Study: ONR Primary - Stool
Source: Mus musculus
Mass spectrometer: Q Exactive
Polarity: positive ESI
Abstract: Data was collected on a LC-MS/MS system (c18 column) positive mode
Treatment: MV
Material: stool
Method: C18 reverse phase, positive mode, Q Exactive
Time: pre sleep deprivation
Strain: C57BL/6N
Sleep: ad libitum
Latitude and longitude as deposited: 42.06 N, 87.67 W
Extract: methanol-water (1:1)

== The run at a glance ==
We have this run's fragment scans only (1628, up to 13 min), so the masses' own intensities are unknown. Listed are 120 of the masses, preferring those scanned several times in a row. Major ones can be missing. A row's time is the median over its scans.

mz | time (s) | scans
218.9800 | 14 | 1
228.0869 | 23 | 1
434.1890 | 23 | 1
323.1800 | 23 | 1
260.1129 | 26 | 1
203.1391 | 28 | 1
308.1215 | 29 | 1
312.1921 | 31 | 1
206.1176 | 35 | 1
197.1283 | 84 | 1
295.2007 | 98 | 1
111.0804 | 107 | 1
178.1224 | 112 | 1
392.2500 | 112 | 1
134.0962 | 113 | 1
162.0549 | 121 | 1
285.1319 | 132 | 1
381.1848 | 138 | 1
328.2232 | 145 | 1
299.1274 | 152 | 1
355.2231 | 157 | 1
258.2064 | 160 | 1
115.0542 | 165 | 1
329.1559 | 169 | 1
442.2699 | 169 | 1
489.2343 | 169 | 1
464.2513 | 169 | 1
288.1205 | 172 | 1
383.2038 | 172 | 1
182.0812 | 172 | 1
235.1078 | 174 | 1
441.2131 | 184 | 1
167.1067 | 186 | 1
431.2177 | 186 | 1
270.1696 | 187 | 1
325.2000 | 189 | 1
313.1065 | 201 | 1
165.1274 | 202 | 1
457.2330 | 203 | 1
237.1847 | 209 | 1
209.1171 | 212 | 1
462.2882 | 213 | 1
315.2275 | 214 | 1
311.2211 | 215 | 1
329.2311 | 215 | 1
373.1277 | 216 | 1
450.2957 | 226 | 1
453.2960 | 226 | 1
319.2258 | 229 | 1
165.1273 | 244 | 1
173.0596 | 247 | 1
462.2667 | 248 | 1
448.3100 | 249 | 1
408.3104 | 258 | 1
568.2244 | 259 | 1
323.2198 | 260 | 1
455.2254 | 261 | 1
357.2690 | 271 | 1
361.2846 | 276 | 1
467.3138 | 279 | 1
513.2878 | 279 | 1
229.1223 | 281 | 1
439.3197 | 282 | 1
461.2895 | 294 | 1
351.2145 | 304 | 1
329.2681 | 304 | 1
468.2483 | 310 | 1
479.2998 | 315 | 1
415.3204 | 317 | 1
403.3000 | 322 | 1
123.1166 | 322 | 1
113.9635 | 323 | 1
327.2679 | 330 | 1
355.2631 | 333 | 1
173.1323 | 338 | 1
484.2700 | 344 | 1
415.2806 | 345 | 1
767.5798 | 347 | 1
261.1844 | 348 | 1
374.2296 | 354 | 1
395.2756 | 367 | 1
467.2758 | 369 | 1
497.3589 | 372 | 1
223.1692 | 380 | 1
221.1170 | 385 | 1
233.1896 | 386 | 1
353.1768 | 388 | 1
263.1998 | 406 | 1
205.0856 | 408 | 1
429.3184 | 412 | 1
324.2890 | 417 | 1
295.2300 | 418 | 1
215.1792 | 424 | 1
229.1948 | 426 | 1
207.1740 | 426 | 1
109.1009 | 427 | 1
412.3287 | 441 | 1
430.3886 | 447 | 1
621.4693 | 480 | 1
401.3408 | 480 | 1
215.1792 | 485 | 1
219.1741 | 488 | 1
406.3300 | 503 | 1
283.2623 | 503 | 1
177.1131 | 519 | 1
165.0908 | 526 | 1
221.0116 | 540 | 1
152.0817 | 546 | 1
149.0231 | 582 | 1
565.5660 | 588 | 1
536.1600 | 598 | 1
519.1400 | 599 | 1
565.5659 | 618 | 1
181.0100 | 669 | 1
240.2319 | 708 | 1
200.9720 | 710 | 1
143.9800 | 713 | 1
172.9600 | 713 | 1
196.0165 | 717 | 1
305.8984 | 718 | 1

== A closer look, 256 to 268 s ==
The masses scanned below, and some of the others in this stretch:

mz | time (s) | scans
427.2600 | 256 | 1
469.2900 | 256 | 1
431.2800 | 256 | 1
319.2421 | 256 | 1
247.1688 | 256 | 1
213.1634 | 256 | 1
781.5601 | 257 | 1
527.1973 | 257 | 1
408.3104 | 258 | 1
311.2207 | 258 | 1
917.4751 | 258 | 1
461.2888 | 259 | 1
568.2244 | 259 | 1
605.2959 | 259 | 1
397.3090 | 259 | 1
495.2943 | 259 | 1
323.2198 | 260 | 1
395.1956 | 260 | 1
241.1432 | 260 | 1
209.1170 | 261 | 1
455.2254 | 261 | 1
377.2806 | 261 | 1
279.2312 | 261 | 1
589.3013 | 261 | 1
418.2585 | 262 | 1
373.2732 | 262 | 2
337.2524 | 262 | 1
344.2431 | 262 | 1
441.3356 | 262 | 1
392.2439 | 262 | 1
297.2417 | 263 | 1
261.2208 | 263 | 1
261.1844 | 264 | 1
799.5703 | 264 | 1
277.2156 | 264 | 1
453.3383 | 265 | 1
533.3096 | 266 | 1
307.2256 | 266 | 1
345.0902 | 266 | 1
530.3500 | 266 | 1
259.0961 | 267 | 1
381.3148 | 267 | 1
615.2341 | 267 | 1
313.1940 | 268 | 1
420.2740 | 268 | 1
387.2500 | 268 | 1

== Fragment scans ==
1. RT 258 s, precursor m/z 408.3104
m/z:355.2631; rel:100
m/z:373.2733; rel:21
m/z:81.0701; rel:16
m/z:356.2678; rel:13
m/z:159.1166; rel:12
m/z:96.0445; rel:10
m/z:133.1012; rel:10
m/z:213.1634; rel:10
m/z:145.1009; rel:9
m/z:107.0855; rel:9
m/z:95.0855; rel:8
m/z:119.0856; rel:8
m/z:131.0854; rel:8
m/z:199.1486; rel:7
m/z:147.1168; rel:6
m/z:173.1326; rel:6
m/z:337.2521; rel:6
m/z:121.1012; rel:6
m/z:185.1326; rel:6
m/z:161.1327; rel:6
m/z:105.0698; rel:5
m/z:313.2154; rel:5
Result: [M+NH4]+ of C24H38O4; a weak lead is 7alpha-hydroxy-3-oxo-5beta-cholan-24-oate, CC(CCC(=O)O)C1CCC2C3C(O)CC4CC(=O)CCC4(C)C3CCC12C or something close to it. (p = 0.68) Likely class: Steroids and steroid derivatives.

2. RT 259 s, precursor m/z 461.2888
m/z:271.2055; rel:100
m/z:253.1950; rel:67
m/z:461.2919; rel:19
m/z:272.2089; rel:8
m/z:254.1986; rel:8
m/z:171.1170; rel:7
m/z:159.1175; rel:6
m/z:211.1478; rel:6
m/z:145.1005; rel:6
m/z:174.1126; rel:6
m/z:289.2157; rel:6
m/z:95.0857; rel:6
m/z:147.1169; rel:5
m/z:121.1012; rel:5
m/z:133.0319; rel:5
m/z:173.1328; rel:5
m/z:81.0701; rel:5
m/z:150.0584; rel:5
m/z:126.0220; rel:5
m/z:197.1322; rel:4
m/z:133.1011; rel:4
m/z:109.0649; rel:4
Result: By mass alone: 174.1126 C8H16NO3+, 171.1170 C13H15+, 147.1169 C11H15+, 145.1005 C11H13+, 95.0857 C7H11+.

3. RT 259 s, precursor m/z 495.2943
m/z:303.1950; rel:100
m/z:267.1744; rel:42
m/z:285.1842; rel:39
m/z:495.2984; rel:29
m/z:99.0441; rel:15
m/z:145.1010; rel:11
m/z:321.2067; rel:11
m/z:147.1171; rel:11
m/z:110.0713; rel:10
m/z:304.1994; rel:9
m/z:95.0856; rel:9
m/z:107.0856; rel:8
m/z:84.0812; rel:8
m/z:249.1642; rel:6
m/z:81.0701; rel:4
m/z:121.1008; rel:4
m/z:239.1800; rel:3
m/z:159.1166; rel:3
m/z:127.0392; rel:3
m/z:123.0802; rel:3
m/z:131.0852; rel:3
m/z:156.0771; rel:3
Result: Likely formula C27H42O8 ([M+H]+, ion C27H43O8+). A better scan would help confirm this. (p = 0.81)

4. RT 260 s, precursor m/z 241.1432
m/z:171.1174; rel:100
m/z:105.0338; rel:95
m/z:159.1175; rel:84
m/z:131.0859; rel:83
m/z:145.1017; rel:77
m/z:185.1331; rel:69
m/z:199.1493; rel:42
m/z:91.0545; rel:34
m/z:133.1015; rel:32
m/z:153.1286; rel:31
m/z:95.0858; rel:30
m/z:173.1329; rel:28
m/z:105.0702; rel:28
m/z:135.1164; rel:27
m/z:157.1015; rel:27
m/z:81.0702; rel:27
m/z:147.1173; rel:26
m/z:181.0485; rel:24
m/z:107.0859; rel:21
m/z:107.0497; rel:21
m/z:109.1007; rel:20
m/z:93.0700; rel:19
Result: Mass differences fit C5H8O4 to 109.1007, C6H10O4 to 95.0858. By mass alone: 173.1329 C13H17+, 133.1015 C10H13+, 105.0702 C8H9+, 95.0858 C7H11+, 91.0545 C7H7+.

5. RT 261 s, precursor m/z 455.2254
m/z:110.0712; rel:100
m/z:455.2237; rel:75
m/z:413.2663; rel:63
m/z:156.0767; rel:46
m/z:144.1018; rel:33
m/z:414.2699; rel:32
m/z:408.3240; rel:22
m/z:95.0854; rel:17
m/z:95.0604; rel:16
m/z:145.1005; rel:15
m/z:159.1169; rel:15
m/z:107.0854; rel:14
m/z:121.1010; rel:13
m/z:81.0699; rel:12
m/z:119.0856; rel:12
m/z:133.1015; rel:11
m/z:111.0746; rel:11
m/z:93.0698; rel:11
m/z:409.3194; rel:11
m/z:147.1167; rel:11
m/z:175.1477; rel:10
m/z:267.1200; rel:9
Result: By mass alone: 156.0767 C6H10N3O2+, 144.1018 C7H14NO2+, 110.0712 C5H8N3+, 95.0854 C7H11+, 95.0604 C5H7N2+.

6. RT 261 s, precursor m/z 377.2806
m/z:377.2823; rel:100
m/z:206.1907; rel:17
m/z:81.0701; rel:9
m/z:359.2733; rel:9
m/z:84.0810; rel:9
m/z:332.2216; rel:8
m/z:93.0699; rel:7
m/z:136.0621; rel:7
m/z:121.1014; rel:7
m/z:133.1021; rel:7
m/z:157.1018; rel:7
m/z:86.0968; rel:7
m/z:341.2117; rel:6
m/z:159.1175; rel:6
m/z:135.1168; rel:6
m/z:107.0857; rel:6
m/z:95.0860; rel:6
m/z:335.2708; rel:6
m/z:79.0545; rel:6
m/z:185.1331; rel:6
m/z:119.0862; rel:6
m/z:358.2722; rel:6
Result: Mass differences fit C2H2O to 335.2708. By mass alone: 157.1018 C12H13+, 121.1014 C9H13+, 93.0699 C7H9+, 84.0810 C5H10N+, 81.0701 C6H9+.

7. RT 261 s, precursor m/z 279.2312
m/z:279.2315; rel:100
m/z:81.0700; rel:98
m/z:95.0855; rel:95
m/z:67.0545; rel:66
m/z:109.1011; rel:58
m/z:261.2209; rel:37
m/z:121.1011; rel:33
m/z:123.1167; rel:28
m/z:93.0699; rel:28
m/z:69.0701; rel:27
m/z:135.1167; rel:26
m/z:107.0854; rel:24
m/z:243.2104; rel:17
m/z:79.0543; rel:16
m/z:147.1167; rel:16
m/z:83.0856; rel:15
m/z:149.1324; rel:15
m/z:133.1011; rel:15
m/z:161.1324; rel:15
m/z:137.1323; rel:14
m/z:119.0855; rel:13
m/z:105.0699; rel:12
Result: The ion is C18H31O2+. (p = 1.00) Likely class: Fatty Acyls.

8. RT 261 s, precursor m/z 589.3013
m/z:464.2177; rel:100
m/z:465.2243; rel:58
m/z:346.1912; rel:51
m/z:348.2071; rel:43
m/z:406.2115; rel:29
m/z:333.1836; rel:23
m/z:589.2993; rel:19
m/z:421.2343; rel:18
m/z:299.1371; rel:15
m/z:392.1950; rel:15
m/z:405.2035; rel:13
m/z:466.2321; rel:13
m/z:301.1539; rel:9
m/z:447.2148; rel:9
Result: Fragments: 464.2177 C26H30N3O5+, 348.2071 C22H26N3O+, 346.1912 C22H24N3O+. Likely formula C33H40N4O6 ([M+H]+, ion C33H41N4O6+). (p = 0.84).
Ranked candidates for C33H40N4O6 [M+H]+: 0.10 CC=C1C(=CC2=NC(=Cc3[nH]c(CC4NC(=O)C(CC)=C4C)c(C)c3CCC(=O)O)C(CCC(=O)O)=C2C)NC(=O)C1C (in silico); 0.90 something else

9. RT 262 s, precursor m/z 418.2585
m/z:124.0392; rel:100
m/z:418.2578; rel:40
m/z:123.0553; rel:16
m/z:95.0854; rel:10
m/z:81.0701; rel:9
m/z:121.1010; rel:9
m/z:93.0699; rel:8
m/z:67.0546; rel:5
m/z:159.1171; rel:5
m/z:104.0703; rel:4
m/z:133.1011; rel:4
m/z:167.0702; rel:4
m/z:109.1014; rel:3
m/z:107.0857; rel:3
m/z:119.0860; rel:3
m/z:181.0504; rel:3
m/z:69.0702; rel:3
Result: By mass alone: 124.0392 C6H6NO2+, 123.0553 C6H7N2O+, 121.1010 C9H13+, 95.0854 C7H11+, 81.0701 C6H9+.

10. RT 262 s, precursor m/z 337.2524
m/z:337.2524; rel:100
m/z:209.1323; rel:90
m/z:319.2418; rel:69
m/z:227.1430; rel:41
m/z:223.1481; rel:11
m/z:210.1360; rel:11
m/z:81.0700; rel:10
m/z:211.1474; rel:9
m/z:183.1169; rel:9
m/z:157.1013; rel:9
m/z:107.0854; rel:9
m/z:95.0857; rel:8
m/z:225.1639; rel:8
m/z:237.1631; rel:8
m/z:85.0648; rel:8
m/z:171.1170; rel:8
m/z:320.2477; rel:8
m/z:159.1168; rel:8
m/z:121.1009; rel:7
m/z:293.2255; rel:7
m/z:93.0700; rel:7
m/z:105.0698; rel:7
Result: Ion formula probably C24H33O+. (p = 0.84)

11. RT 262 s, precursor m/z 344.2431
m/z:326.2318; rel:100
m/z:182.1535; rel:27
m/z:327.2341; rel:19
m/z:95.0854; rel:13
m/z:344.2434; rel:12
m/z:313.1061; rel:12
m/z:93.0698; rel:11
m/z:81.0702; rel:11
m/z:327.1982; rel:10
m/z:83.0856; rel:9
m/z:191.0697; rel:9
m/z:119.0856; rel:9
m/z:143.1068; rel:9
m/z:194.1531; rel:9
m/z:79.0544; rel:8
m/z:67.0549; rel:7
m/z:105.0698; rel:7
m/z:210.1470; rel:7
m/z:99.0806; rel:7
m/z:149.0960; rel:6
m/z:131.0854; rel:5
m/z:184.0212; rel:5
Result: Likely formula C18H33NO5 ([M+H]+, ion C18H34NO5+). (p = 0.71).
Ranked candidates for C18H33NO5 [M+H]+: 0.12 O=C(CCCCO)CCCCCCCCC1=NC(CO)C(O)C1O; 0.04 13-hydroxy-12-nitrooctadec-9-enoic acid, CCCCCC(O)C(CC=CCCCCCCCC(=O)O)[N+](=O)[O-]; 0.84 something else

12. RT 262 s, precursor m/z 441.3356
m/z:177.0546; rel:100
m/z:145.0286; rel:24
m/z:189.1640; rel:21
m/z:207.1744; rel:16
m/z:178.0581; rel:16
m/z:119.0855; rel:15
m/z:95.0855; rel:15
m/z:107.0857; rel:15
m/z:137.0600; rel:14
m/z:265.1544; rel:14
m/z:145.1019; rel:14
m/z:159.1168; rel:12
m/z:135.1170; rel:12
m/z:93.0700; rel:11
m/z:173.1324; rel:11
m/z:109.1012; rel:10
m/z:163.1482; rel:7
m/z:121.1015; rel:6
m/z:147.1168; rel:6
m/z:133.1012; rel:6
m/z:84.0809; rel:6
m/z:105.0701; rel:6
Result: The ion is C29H45O3+. (p = 0.99)

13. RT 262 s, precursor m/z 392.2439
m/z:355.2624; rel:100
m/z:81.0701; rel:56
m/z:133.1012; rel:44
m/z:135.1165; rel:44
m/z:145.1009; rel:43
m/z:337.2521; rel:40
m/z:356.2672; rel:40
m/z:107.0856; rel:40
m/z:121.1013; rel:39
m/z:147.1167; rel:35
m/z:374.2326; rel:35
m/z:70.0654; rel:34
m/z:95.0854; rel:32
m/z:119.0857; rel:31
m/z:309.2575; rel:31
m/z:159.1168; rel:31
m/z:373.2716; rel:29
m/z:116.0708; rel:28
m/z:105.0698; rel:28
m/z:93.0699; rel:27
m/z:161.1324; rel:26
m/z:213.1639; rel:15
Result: Mass differences fit H2O to 374.2326. By mass alone: 145.1009 C11H13+, 135.1165 C10H15+, 133.1012 C10H13+, 107.0856 C8H11+, 81.0701 C6H9+.

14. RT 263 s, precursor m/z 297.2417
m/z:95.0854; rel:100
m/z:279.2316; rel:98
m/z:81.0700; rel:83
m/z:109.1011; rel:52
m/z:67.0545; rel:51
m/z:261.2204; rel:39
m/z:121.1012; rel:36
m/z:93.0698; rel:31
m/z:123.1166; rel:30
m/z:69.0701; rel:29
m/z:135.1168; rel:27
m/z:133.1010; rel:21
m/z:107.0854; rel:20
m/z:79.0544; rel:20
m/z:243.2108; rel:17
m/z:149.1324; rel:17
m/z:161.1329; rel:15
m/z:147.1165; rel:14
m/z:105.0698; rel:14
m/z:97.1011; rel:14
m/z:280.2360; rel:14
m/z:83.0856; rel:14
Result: Assigned product ions: 279.2316 C18H31O2+, 109.1011 C8H13+, 95.0854 C7H11+, 81.0700 C6H9+. The ion is C18H33O3+. (p = 1.00)

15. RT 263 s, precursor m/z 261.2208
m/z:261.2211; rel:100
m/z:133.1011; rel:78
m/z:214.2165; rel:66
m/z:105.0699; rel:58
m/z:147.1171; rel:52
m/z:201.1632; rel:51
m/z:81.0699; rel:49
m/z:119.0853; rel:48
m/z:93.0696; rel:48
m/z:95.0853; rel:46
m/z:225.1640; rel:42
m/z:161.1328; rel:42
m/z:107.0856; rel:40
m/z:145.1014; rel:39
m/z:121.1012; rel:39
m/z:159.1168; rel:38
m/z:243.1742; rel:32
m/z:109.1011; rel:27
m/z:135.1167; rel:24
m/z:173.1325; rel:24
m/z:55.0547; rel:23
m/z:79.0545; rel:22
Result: Fragment formulas: 147.1171 C11H15+, 133.1011 C10H13+, 105.0699 C8H9+. The ion is C18H29O+. (p = 1.00)

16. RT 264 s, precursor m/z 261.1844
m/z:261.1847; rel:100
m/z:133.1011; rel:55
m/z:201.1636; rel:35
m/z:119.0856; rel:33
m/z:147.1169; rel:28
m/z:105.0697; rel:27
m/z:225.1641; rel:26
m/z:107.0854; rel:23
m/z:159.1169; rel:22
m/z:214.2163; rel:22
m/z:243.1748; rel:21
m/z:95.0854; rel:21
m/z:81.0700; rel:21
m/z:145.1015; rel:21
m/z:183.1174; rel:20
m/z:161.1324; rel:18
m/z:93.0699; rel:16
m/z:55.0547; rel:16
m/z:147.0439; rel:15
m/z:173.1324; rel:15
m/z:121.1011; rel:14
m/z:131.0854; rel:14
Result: The ion is C17H25O2+. (p = 1.00)

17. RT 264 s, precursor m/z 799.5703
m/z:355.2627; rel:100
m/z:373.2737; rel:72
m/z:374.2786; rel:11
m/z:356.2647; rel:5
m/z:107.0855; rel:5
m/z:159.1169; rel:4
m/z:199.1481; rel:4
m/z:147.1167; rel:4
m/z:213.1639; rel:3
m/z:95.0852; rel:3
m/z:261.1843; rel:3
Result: The ion is C48H79O9+. This ion alone may not settle the call. (p = 0.95)

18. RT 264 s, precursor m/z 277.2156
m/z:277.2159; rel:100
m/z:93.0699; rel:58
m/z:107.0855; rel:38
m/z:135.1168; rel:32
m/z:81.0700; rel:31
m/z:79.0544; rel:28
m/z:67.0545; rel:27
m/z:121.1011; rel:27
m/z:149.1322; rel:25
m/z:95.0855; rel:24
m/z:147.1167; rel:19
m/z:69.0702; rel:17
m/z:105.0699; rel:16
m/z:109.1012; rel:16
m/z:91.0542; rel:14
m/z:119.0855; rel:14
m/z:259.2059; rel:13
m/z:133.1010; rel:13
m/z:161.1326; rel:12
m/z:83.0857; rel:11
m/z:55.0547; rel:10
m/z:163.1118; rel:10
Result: The ion is C18H29O2+. (p = 1.00)

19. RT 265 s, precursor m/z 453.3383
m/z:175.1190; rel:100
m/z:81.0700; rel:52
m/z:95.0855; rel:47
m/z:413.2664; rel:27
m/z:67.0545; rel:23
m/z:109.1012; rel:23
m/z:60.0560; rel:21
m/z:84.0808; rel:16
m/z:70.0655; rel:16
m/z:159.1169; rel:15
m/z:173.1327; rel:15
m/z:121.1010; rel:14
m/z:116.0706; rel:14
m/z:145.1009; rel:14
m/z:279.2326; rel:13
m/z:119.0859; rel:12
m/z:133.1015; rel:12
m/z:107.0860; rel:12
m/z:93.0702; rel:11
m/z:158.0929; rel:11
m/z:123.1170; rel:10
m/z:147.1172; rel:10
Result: By mass alone: 109.1012 C8H13+, 95.0855 C7H11+, 84.0808 C5H10N+, 81.0700 C6H9+, 67.0545 C5H7+.

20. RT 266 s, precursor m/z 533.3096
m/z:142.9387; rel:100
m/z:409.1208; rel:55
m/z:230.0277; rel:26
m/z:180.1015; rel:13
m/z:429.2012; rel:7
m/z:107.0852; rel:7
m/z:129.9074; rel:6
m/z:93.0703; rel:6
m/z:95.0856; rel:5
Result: The ion is C30H45O8+. A better scan would help confirm this. Much of the strong signal is not assigned to this ion.

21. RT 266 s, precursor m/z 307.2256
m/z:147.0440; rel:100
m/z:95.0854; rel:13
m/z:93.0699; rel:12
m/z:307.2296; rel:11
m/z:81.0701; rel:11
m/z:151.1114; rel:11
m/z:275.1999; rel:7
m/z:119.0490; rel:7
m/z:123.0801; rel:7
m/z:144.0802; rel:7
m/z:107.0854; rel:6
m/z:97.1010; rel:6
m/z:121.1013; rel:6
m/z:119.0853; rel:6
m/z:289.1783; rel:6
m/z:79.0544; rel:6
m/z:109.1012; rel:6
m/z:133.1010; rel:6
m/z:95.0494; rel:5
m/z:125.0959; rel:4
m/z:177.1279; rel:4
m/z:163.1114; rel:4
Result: Fragment formulas: 147.0440 C9H7O2+, 95.0854 C7H11+, 93.0699 C7H9+, 81.0701 C6H9+. The ion is C19H31O3+. (p = 0.92)

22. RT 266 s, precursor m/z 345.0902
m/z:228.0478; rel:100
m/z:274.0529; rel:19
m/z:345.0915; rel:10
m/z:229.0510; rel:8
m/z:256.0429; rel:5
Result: Likely formula C17H16N2O4S ([M+H]+, ion C17H17N2O4S+). A better scan would help confirm this. (p = 0.75)

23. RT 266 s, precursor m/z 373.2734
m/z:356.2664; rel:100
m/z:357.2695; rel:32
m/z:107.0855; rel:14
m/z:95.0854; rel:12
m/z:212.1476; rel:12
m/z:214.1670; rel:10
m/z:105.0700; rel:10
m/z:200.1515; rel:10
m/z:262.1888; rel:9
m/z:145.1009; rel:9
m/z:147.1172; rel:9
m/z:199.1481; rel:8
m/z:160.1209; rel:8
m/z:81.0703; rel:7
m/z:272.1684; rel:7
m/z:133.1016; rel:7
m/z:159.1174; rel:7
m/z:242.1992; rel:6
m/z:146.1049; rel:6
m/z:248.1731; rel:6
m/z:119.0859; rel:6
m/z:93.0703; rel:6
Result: Appears at about the same time as scan 1, and together they fit one molecule, C24H38O4, as [M+NH4]+ there and [M+H-H2O]+ here. The ion is then C24H37O3+.

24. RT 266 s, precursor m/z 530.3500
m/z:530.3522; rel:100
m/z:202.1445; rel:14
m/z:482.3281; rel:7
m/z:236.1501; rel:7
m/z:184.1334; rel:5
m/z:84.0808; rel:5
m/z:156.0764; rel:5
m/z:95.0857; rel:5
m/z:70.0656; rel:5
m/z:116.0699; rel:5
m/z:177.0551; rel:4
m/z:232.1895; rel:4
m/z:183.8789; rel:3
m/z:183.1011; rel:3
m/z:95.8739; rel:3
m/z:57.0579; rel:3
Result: By mass alone: 156.0764 C6H10N3O2+, 116.0699 C5H10NO2+, 95.0857 C7H11+, 84.0808 C5H10N+, 70.0656 C4H8N+.

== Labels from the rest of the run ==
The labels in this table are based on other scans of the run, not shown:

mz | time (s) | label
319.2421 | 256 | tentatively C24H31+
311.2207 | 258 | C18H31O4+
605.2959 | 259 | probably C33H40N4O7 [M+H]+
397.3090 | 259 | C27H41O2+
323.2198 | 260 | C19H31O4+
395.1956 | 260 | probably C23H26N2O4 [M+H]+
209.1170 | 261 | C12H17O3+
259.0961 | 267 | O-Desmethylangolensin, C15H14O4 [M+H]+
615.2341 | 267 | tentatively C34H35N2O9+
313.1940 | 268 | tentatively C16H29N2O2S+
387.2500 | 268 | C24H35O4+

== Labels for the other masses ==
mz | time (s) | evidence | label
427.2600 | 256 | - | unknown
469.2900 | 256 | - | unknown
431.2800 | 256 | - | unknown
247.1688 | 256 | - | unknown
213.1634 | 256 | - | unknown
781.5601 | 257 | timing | probably [2M+H]+ of the molecule that gives 408.3104 (tentatively 7alpha-hydroxy-3-oxo-5beta-cholan-24-oate or an isomer)
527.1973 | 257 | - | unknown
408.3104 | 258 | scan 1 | tentatively 7alpha-hydroxy-3-oxo-5beta-cholan-24-oate or an isomer, C24H38O4 [M+NH4]+
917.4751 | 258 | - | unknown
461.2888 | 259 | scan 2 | unknown
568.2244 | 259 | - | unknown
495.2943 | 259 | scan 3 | probably C27H42O8 [M+H]+
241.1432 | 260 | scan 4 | unknown
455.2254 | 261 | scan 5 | unknown
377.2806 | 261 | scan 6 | unknown
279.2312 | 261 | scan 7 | C18H31O2+
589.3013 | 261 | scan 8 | probably C33H40N4O6 [M+H]+
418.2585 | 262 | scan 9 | unknown
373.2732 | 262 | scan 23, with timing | probably [M+H-H2O]+ of the molecule that gives 408.3104 (tentatively 7alpha-hydroxy-3-oxo-5beta-cholan-24-oate or an isomer)
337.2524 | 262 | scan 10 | tentatively C24H33O+
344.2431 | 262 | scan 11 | probably C18H33NO5 [M+H]+
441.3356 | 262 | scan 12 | C29H45O3+
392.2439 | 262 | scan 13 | unknown
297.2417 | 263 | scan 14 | C18H33O3+
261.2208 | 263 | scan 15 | C18H29O+
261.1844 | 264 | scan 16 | C17H25O2+
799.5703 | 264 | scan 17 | probably C48H79O9+
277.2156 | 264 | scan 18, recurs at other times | C18H29O2+ (perhaps background, or a peak's tail)
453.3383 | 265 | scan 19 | unknown
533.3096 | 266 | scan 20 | probably C30H45O8+ (the spectrum may be mixed)
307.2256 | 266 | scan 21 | C19H31O3+
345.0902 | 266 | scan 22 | probably C17H16N2O4S [M+H]+
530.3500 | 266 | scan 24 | unknown
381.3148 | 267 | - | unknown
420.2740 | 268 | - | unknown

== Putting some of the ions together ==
- At 258 s, 3 masses probably come from one molecule, tentatively 7alpha-hydroxy-3-oxo-5beta-cholan-24-oate or an isomer (C24H38O4): 408.3104 [M+NH4]+, 373.2732 [M+H-H2O]+ and 781.5601 [2M+H]+.